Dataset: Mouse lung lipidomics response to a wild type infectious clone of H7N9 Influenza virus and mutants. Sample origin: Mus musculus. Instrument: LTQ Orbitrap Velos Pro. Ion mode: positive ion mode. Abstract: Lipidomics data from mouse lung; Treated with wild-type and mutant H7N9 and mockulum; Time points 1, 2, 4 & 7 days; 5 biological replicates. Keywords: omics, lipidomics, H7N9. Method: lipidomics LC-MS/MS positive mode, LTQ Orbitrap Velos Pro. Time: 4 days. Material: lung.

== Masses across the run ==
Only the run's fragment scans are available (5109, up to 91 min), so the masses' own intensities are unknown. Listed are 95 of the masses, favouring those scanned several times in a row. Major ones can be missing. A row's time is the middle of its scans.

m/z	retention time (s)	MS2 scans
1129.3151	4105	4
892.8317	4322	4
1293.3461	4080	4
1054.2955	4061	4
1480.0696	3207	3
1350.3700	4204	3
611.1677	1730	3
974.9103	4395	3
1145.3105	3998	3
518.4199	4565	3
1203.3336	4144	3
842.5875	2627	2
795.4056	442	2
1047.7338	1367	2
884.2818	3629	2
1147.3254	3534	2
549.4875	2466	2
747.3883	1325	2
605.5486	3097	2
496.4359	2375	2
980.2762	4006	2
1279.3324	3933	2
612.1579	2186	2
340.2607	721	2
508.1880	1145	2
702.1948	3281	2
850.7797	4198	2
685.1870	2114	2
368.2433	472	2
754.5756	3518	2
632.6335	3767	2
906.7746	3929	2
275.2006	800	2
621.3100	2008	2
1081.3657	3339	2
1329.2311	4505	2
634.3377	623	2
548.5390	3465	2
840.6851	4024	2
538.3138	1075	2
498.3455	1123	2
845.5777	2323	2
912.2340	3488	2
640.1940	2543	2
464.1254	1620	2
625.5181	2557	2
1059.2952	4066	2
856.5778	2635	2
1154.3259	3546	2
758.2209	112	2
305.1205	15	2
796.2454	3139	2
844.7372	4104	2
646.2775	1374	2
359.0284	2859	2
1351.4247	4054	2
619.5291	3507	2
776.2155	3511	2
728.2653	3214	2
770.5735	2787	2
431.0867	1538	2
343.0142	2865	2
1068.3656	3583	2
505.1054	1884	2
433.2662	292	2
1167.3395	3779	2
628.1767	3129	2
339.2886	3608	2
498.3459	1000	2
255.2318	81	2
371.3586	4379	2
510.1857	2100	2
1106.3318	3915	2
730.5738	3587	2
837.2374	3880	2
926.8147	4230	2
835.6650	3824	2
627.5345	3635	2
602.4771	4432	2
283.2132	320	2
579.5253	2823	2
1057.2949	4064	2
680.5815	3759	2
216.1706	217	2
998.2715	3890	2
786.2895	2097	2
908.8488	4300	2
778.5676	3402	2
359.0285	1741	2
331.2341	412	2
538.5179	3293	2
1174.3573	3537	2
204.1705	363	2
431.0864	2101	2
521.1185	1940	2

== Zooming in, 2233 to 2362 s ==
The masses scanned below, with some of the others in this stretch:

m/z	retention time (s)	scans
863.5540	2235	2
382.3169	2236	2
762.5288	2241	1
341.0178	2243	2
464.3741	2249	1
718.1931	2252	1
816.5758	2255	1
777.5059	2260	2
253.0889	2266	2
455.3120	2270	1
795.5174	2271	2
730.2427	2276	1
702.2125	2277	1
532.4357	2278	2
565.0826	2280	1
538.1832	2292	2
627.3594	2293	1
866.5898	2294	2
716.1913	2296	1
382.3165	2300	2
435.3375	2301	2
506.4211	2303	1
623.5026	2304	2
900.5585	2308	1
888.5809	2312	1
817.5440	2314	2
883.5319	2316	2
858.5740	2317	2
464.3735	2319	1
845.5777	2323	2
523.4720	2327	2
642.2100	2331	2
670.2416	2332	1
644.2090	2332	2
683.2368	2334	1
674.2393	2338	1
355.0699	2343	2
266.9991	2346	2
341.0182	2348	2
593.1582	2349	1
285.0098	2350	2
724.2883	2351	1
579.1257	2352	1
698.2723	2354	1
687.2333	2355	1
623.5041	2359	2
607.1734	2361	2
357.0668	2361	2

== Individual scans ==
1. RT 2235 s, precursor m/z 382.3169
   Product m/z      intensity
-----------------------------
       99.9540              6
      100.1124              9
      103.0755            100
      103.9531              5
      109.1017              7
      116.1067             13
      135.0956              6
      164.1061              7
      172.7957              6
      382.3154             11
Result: Fragments with one fitting formula: 109.1017 C8H13+, 103.0755 C5H11O2+, 100.1124 C6H14N+. No confident formula. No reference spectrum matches.

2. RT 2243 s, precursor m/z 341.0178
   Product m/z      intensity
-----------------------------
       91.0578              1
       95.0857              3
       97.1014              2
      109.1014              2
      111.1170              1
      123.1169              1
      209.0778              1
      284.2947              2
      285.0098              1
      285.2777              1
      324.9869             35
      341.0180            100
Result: Fragments with one fitting formula: 109.1014 C8H13+, 97.1014 C7H13+, 95.0857 C7H11+. Tentative formulas, best first: C10H15O9P2+ 0.43. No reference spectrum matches.

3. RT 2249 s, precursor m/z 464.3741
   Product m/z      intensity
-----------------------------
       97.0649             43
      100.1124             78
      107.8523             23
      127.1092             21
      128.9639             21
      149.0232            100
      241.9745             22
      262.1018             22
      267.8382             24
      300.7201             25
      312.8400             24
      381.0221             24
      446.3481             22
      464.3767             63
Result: Tentative composition C28H50NO4+. A better scan would help confirm this.

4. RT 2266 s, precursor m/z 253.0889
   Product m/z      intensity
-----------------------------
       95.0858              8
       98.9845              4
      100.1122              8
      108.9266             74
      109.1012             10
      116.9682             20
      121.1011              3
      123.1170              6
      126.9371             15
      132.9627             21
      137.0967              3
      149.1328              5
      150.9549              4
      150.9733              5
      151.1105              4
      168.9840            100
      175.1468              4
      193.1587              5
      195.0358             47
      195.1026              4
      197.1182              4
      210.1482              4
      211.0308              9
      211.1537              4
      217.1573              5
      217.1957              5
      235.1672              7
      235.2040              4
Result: Fragments with one fitting formula: 149.1328 C11H17+, 123.1170 C9H15+, 109.1012 C8H13+, 95.0858 C7H11+. No confident formula. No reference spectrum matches.

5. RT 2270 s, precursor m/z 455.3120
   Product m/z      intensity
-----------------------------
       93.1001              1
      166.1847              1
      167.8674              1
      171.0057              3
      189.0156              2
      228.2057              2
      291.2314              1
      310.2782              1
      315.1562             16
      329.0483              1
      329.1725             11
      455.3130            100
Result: [M+Na]+ of C27H44O4; a weak lead is CC(C)CCCCCCCOC(=O)c1ccccc1C(=O)OCCCCCCC(C)C or something close to it. Confidence 0.50.

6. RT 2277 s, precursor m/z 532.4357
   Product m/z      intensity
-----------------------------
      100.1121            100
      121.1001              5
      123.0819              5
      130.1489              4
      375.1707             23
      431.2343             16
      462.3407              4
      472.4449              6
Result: Fragments with one fitting formula: 100.1121 C6H14N+. Tentative formulas, best first: C33H58NO4+ 0.12. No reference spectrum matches.

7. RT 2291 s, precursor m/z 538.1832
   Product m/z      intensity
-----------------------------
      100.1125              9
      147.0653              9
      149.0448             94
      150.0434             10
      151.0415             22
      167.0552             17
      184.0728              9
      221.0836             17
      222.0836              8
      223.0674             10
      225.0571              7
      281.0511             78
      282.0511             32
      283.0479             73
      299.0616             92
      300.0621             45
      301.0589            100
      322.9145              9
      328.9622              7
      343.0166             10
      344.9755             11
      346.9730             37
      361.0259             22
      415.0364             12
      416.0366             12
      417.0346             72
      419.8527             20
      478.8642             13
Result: Fragments with one fitting formula: 149.0448 C5H9O5+, 147.0653 C6H11O4+, 100.1125 C6H14N+. No confident formula. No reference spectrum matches.

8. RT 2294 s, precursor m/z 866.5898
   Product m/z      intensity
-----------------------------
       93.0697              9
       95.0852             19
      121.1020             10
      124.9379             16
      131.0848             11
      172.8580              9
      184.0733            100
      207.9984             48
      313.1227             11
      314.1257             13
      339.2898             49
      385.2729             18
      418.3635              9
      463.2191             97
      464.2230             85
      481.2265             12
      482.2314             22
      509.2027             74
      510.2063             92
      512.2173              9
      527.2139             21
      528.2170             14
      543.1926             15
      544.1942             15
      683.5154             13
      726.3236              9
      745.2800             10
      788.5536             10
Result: Assigned ions: 482.2314 C24H37NO7P+, 339.2898 C21H39O3+, 184.0733 C5H15NO4P+. Tentatively the lipid PS 42:5 (C48H84NO10P, [M+H]+). Confidence 0.65.

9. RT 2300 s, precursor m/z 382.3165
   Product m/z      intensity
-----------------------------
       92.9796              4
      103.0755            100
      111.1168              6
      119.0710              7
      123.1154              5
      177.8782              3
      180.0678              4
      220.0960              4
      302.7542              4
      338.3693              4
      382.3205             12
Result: Fragments with one fitting formula: 119.0710 C5H11O3+, 111.1168 C8H15+, 103.0755 C5H11O2+. No confident formula. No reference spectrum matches.

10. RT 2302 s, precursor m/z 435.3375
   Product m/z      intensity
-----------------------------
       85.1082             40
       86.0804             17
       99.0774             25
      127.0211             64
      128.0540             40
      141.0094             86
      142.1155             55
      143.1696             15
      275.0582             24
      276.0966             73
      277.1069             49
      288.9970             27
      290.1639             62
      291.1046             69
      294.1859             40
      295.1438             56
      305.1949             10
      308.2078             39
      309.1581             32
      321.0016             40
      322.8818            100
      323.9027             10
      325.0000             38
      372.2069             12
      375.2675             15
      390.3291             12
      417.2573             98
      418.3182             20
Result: No confident formula. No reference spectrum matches.

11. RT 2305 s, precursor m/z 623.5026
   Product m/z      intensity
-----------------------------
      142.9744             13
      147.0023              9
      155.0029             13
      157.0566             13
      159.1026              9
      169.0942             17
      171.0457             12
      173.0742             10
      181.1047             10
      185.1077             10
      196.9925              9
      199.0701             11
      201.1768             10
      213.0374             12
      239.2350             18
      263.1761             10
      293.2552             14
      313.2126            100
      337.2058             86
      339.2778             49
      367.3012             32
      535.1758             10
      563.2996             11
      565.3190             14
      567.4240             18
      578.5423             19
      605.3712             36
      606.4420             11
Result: Composition C41H67O4+; not identified further. A better scan would help confirm this. Some main peaks are unassigned, so the spectrum may be mixed.

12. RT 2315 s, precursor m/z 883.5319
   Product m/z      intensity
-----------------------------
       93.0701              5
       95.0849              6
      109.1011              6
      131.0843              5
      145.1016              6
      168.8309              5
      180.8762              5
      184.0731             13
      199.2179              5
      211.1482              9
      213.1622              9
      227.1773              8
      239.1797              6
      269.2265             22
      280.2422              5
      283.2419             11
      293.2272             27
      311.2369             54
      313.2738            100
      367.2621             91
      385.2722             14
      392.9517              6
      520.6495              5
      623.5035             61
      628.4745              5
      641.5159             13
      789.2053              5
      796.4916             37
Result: Lipid PI 38:6 (C47H79O13P, [M+H]+); chains and positions are not fixed. Confidence 0.93.

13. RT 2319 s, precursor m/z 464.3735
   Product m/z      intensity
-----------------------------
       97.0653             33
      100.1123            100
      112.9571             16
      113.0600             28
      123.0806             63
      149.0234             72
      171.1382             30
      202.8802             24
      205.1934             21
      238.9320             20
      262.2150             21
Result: Assigned ions: 149.0234 C8H5O3+, 123.0806 C8H11O+. Tentative composition C28H50NO4+. Confidence 0.86.

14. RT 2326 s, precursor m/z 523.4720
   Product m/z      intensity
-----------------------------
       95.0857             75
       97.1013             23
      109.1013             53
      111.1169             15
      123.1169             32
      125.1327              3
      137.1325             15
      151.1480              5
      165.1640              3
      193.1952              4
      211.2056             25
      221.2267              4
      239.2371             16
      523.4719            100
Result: Peaks explained: 109.1013 C8H13+, 95.0857 C7H11+. Composition C33H63O4+; not identified further. Confidence 0.96. Class: Glycerolipids.

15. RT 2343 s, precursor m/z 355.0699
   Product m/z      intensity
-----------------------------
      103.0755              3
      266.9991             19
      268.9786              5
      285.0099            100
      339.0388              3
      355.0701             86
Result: Reads as siloxane background ion. Confidence 0.95.

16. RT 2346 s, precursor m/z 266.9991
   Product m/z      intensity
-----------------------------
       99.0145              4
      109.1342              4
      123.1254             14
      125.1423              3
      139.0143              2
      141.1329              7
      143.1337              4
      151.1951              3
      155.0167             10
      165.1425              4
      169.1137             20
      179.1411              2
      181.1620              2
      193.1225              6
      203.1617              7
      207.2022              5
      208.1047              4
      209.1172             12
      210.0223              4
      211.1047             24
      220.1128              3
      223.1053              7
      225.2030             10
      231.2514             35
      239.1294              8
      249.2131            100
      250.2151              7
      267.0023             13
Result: Reads as inorganic or metal-containing ion. A better scan would help confirm this. Confidence 0.78.

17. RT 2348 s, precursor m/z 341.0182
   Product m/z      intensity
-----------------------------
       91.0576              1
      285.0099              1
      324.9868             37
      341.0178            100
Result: Tentative formulas, best first: C14H14ClN2O2S2+ 0.08. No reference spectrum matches.

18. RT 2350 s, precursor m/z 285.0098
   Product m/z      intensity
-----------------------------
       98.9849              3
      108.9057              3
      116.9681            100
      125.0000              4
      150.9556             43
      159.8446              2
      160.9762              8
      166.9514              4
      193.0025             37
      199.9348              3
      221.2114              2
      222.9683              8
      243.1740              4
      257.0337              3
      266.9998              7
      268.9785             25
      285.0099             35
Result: Reads as inorganic or metal-containing ion. Confidence 0.80.

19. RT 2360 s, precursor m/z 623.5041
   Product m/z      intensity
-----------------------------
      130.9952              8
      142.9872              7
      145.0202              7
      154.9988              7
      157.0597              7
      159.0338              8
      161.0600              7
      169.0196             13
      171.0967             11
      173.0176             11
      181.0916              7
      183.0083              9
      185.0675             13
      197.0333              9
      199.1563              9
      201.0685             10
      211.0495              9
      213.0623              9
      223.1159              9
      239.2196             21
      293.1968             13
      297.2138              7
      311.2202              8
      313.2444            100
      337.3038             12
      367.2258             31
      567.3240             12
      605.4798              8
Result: Composition C41H67O4+; not identified further. A better scan would help confirm this. Some main peaks are unassigned, so the spectrum may be mixed.

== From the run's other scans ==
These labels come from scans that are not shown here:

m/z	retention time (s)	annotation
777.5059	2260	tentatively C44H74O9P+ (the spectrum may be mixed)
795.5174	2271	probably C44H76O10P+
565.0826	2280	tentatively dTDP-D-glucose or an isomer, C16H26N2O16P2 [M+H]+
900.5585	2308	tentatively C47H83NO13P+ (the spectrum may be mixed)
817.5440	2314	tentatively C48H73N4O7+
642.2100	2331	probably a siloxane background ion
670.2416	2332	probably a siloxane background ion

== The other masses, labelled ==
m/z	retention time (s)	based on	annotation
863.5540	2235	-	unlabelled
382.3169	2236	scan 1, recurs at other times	unlabelled (perhaps background, or a peak's tail)
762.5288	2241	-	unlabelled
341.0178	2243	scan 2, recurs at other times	unlabelled (perhaps background, or a peak's tail)
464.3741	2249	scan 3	tentatively C28H50NO4+
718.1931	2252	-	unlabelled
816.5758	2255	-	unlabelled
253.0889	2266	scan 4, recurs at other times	unlabelled (perhaps background, or a peak's tail)
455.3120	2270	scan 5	tentatively CC(C)CCCCCCCOC(=O)c1ccccc1C(=O)OCCCCCCC(C)C or an isomer, C27H44O4 [M+Na]+, usually a lab contaminant
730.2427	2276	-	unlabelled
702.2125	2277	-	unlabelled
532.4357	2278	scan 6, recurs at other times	unlabelled (perhaps background, or a peak's tail)
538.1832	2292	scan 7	unlabelled
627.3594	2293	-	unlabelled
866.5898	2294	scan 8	tentatively PS 42:5, C48H84NO10P [M+H]+
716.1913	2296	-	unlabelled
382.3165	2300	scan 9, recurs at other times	unlabelled (perhaps background, or a peak's tail)
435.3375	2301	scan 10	unlabelled
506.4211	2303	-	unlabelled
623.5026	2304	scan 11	probably C41H67O4+ (the spectrum may be mixed)
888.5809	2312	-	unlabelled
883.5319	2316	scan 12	PI 38:6, C47H79O13P [M+H]+
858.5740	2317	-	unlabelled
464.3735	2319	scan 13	tentatively C28H50NO4+
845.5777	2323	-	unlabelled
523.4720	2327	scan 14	C33H63O4+
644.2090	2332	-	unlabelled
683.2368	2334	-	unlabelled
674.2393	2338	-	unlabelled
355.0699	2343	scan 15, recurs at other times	probably a siloxane background ion (perhaps background, or a peak's tail)
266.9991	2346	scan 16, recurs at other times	probably an inorganic or metal-containing ion (perhaps background, or a peak's tail)
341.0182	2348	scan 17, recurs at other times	unlabelled (perhaps background, or a peak's tail)
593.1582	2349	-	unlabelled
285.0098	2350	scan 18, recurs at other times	probably an inorganic or metal-containing ion (perhaps background, or a peak's tail)
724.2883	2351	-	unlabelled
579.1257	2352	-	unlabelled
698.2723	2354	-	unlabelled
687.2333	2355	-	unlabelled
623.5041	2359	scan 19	probably C41H67O4+ (the spectrum may be mixed)
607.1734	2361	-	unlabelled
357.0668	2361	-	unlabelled